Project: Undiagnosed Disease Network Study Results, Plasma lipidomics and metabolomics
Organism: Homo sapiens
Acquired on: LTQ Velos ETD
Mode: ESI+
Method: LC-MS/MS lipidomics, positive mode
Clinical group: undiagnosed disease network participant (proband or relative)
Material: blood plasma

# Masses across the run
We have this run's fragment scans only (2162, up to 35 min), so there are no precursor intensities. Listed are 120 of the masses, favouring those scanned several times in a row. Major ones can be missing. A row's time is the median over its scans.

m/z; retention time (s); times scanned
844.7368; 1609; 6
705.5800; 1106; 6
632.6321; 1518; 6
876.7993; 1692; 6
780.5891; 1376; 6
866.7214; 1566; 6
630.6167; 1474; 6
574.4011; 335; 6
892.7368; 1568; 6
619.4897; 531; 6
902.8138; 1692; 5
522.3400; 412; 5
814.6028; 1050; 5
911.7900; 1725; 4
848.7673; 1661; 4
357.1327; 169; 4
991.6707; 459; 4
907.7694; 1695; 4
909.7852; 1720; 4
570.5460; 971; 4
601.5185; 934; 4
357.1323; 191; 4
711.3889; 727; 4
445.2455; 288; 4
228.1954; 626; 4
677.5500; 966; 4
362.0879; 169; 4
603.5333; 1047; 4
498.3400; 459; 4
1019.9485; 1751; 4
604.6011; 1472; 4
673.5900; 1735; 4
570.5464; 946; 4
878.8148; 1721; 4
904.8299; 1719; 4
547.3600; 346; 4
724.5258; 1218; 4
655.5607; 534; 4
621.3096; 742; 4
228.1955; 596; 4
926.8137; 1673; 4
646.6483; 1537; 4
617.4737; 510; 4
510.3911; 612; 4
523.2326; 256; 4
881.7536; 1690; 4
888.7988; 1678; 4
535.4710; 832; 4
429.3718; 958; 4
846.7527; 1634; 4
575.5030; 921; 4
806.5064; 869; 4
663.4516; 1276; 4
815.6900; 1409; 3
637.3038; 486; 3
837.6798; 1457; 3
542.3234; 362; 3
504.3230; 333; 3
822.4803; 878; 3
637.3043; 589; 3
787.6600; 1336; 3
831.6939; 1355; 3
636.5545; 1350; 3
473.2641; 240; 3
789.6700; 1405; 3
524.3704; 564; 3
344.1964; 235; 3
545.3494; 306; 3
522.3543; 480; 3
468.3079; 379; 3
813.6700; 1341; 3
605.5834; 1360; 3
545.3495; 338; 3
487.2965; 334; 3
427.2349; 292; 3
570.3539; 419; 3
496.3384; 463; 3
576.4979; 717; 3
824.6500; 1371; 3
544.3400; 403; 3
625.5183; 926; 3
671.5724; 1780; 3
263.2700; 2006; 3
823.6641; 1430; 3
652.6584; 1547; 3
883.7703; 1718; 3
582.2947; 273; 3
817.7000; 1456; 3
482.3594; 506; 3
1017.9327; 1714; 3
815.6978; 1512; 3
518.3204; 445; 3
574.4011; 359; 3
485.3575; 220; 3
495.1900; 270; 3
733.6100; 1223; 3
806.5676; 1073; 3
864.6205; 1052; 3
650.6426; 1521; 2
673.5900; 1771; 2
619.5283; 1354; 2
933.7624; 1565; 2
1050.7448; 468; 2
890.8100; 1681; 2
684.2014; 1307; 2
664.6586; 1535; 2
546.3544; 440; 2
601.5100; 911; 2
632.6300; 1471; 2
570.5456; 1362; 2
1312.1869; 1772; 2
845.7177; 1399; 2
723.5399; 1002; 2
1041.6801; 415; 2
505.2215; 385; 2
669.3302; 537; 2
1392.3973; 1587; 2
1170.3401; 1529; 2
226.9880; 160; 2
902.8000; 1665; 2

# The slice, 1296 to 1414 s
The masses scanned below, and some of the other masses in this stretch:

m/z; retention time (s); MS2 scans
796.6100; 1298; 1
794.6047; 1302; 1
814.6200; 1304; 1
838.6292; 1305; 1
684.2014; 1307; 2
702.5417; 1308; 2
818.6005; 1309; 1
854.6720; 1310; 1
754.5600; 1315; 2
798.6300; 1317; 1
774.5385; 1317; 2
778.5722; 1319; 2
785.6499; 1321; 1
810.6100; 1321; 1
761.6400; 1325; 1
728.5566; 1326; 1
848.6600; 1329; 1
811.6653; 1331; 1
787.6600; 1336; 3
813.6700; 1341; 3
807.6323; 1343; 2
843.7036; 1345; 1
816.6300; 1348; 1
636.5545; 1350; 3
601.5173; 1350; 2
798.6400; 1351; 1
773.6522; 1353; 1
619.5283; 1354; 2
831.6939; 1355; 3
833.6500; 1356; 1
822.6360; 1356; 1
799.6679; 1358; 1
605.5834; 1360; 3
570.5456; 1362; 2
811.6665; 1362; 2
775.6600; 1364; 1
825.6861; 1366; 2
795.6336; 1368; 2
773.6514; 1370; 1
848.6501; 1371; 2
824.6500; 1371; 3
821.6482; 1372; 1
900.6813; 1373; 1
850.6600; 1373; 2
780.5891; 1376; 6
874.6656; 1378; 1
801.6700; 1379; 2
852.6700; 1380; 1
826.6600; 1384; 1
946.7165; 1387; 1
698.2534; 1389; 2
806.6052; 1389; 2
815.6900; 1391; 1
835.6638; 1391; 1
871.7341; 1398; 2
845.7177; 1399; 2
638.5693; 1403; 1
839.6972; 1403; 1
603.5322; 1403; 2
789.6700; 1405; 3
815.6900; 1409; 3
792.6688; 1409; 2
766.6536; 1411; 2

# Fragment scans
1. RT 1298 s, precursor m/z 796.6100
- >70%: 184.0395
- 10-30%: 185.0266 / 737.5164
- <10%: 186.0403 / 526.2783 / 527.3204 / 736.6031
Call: A weak lead: PC O-38:5, C46H84NO7P, [M+H]+. What was isolated is the M+2 isotope of that ion.

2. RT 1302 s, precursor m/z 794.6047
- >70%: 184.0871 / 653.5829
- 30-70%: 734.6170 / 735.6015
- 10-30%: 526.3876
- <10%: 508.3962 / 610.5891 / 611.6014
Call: Best ion formula, uncertain: C46H85NO7P+.
Peak formulas, by exact mass: m/z 184.0871 C13H12O+•; m/z 526.3876 C26H57NO7P+; m/z 653.5829 C44H77O3+; m/z 735.6015 C45H84O5P+

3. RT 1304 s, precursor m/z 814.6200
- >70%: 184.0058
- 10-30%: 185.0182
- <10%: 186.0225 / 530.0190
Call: Best ion formula, uncertain: C46H87NO8P+. What was isolated is the M+2 isotope of that ion.

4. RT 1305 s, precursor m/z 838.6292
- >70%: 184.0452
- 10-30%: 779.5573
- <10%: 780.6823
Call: Best ion formula, uncertain: C48H89NO8P+.

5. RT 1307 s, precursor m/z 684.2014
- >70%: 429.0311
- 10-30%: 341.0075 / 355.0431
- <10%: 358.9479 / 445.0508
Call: Reads as siloxane background ion. This scan alone may not settle the call.

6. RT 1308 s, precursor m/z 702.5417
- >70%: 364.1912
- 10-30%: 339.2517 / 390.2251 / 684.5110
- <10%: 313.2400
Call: Best ion formula, uncertain: C39H77NO7P+. This scan alone may not settle the call.

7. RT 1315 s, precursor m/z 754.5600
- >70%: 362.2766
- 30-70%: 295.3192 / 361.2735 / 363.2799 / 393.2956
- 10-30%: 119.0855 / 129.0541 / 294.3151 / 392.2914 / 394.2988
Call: Fragments with one fitting formula: 119.0855 C9H11+.

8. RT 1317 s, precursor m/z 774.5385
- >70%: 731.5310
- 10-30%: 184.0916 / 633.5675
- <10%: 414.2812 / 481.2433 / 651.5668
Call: Best ion formula, uncertain: C45H77NO7P+. This scan alone may not settle the call.

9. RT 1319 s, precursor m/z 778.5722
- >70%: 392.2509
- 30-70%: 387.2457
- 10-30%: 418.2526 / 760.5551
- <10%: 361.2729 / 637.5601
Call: Ion C45H81NO7P+, likely [M+H]+ of C45H80NO7P; structure open. Class: Glycerophospholipids. This scan alone may not settle the call.

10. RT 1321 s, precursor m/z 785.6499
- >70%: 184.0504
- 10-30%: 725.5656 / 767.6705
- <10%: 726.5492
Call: The ion is C45H90N2O6P+. This scan alone may not settle the call.

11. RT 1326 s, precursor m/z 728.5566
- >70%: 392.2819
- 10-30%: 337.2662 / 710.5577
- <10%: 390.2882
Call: Best ion formula, uncertain: C41H79NO7P+. Class: Glycerophospholipids.

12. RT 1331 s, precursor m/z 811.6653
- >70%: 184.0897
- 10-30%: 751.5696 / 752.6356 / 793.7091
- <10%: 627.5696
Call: Best ion formula, uncertain: C47H92N2O6P+. This scan alone may not settle the call.

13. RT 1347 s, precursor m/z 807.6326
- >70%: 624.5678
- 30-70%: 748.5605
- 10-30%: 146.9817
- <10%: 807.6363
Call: A weak lead: SM 40:2;O2, C45H89N2O6P, [M+Na]+.
Peak formulas, by exact mass: m/z 146.9817 C2H5NaO4P+; m/z 748.5605 C42H80NNaO6P+; m/z 807.6363 precursor

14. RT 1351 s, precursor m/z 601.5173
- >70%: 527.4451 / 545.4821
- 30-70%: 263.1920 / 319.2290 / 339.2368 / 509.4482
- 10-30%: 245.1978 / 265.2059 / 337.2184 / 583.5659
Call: Best ion formula, uncertain: C39H69O4+. This scan alone may not settle the call. Some main peaks are unassigned, so the spectrum may be mixed.

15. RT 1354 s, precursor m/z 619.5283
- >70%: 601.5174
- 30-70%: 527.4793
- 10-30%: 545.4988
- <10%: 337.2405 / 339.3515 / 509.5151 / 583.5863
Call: Ion C39H71O5+, likely [M+H]+ of C39H70O5; structure open. This scan alone may not settle the call.
Peak formulas, by exact mass: m/z 527.4793 C36H63O2+; m/z 601.5174 C39H69O4+

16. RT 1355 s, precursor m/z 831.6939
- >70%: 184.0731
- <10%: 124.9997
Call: Ion C47H96N2O7P+, likely [M+H]+ of C47H95N2O7P; structure open.
Peak formulas, by exact mass: m/z 124.9997 C2H6O4P+; m/z 184.0731 C5H15NO4P+

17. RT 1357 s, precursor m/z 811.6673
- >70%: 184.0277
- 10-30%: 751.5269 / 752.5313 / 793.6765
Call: Likely the lipid SM 42:3;O2 (C47H91N2O6P, [M+H]+). This scan alone may not settle the call.
Peak formulas, by exact mass: m/z 184.0277 C8H9O3P+•

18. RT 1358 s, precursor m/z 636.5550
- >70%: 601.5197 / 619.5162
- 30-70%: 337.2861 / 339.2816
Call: Appears at about the same time as scan 15, and together they fit one molecule, C39H70O5, as [M+H]+ there and [M+NH4]+ here. So this ion is probably C39H74NO5+.

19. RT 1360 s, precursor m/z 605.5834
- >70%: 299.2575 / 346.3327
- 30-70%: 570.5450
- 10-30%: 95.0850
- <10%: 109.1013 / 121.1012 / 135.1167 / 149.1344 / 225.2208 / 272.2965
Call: Reads as inorganic or metal-containing ion. This scan alone may not settle the call.

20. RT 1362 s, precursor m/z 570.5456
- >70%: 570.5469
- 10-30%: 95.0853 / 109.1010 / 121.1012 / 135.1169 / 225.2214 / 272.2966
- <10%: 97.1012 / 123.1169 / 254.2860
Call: Fragments with one fitting formula: 135.1169 C10H15+, 123.1169 C9H15+, 121.1012 C9H13+, 109.1010 C8H13+, 97.1012 C7H13+, 95.0853 C7H11+.

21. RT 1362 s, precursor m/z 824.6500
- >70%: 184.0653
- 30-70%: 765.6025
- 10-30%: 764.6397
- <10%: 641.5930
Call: Ion C48H91NO7P+, likely [M+H]+ of C48H90NO7P; structure open. This scan alone may not settle the call.
Peak formulas, by exact mass: m/z 765.6025 C45H84NO6P+•

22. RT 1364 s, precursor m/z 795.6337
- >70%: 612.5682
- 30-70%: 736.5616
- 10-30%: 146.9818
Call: Ion C44H89N2NaO6P+, likely [M+Na]+ of C44H89N2O6P; structure open. Class: Sphingolipids.
Peak formulas, by exact mass: m/z 146.9818 C2H5NaO4P+; m/z 736.5616 C41H80NNaO6P+

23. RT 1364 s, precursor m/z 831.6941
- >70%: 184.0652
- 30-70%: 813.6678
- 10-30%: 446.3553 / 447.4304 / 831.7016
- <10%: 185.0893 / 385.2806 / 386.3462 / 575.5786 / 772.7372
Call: Ion C47H96N2O7P+, likely [M+H]+ of C47H95N2O7P; structure open. This scan alone may not settle the call.
Peak formulas, by exact mass: m/z 385.2806 C17H42N2O5P+; m/z 831.7016 precursor

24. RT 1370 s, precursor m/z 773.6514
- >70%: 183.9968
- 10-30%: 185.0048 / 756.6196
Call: Appears at about the same time as scan 22, and the two masses fit one molecule, C44H89N2O6P, as [M+Na]+ there and [M+H]+ here. So this ion is probably C44H90N2O6P+.

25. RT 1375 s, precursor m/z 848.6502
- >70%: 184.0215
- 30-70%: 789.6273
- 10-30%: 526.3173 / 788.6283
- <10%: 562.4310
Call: Best ion formula, uncertain: C50H91NO7P+. This scan alone may not settle the call. Some main peaks are unassigned, so the spectrum may be mixed.

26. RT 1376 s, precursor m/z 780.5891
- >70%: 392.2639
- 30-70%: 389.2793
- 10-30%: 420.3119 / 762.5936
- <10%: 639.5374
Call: Best ion formula, uncertain: C45H83NO7P+. This scan alone may not settle the call.

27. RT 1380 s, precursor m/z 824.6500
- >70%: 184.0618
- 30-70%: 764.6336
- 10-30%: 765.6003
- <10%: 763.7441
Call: Best ion formula, uncertain: C48H91NO7P+. This scan alone may not settle the call.

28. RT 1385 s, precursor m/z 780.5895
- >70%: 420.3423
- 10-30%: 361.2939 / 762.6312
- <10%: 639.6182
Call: Best ion formula, uncertain: C45H83NO7P+. This scan alone may not settle the call.

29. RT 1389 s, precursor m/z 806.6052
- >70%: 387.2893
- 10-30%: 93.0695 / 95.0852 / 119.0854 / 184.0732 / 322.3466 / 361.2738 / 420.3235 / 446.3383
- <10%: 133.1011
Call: The ion is C47H85NO7P+. Class: Glycerophospholipids.
Peak formulas, by exact mass: m/z 93.0695 C7H9+; m/z 95.0852 C7H11+; m/z 119.0854 C9H11+; m/z 133.1011 C10H13+; m/z 184.0732 C5H15NO4P+; m/z 322.3466 C22H44N+; m/z 361.2738 C23H37O3+; m/z 387.2893 C25H39O3+; m/z 420.3235 C22H47NO4P+; m/z 446.3383 C24H49NO4P+

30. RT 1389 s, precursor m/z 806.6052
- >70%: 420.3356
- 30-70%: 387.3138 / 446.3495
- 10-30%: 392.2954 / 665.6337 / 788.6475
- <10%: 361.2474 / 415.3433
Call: The ion is C47H85NO7P+. Class: Glycerophospholipids. This scan alone may not settle the call.
Peak formulas, by exact mass: m/z 387.3138 C25H41NO2+•; m/z 392.2954 C27H38NO+

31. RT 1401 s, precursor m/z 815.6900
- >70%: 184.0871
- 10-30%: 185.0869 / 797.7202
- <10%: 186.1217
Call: A weak lead: SM 42:2;O2, C47H93N2O6P, [M+H]+. What was isolated is the M+2 isotope of that ion.

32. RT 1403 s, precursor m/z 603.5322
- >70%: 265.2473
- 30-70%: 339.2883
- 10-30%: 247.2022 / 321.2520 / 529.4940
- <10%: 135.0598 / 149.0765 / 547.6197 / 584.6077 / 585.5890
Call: The ion is C39H71O4+.

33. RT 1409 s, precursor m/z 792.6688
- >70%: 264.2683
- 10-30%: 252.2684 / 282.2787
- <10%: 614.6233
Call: Likely the lipid HexCer 42:2;O2 (C48H91NO8, [M+H-H2O]+).
Peak formulas, by exact mass: m/z 252.2684 C17H34N+; m/z 264.2683 C18H34N+; m/z 282.2787 C18H36NO+; m/z 614.6233 C42H80NO+

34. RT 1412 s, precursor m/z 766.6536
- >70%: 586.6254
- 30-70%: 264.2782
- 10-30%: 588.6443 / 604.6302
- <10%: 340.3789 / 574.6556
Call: Ion C46H88NO7+, likely [M+H-H2O]+ of C46H89NO8; structure open. This scan alone may not settle the call.
Peak formulas, by exact mass: m/z 586.6254 C41H80N+; m/z 588.6443 C41H82N+

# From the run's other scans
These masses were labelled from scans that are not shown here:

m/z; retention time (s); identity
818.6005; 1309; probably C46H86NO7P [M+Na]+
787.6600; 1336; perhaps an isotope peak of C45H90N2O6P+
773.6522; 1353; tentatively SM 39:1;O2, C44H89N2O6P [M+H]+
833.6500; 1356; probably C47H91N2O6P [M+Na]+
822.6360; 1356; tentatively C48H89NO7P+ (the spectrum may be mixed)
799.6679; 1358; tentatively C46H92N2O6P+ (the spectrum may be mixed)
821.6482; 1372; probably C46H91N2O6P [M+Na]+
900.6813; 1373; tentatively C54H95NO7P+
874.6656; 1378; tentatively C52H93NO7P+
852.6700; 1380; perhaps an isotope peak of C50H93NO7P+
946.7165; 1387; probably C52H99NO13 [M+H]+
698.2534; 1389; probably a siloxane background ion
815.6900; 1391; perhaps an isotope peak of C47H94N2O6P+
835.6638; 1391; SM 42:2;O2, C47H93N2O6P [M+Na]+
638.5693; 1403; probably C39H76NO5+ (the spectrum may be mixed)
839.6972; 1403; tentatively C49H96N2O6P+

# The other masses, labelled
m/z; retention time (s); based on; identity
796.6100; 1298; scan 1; perhaps an isotope peak of C46H85NO7P+
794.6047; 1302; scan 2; tentatively C46H85NO7P+
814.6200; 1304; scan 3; perhaps an isotope peak of C46H87NO8P+
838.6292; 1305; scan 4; tentatively C48H89NO8P+
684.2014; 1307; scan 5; probably a siloxane background ion
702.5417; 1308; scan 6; tentatively C39H77NO7P+
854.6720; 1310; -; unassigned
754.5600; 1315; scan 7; unassigned
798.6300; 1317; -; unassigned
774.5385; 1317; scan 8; tentatively C45H77NO7P+
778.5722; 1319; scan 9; probably C45H80NO7P [M+H]+
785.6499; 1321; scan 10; probably C45H90N2O6P+
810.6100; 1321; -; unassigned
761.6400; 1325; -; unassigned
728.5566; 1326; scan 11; tentatively C41H79NO7P+
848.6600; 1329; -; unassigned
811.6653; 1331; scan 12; tentatively C47H92N2O6P+
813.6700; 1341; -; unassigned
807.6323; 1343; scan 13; tentatively SM 40:2;O2, C45H89N2O6P [M+Na]+
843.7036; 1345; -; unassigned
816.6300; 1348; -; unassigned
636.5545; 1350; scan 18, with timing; probably [M+NH4]+ of the molecule that gives 619.5283 (C39H70O5)
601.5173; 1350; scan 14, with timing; probably [M+H-H2O]+ of the molecule that gives 619.5283 (C39H70O5)
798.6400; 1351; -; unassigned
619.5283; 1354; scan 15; probably C39H70O5 [M+H]+
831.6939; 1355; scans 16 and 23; probably C47H95N2O7P [M+H]+
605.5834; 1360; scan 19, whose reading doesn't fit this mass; unassigned
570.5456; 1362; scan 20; unassigned
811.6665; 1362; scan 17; likely SM 42:3;O2, C47H91N2O6P [M+H]+
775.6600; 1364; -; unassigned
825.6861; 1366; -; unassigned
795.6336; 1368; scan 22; probably C44H89N2O6P [M+Na]+
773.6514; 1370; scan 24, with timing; probably [M+H]+ of the molecule that gives 795.6336 (C44H89N2O6P)
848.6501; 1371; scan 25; tentatively C50H91NO7P+ (the spectrum may be mixed)
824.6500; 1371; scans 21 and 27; probably C48H90NO7P [M+H]+
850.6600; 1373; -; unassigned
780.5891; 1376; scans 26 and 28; tentatively C45H83NO7P+
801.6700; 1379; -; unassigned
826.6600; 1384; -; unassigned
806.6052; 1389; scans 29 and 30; C47H85NO7P+
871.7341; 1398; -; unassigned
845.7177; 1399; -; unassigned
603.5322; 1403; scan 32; probably C39H71O4+
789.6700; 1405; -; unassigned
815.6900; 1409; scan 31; perhaps an isotope peak of C47H94N2O6P+
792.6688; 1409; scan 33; likely HexCer 42:2;O2, C48H91NO8 [M+H-H2O]+
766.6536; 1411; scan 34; probably C46H89NO8 [M+H-H2O]+

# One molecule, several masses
- At 1354 s, 3 masses probably come from one molecule, C39H70O5: 619.5283 [M+H]+, 636.5545 [M+NH4]+ and 601.5173 [M+H-H2O]+.
- At 1368 s, 2 masses probably come from one molecule, C44H89N2O6P: 795.6336 [M+Na]+ and 773.6514 [M+H]+.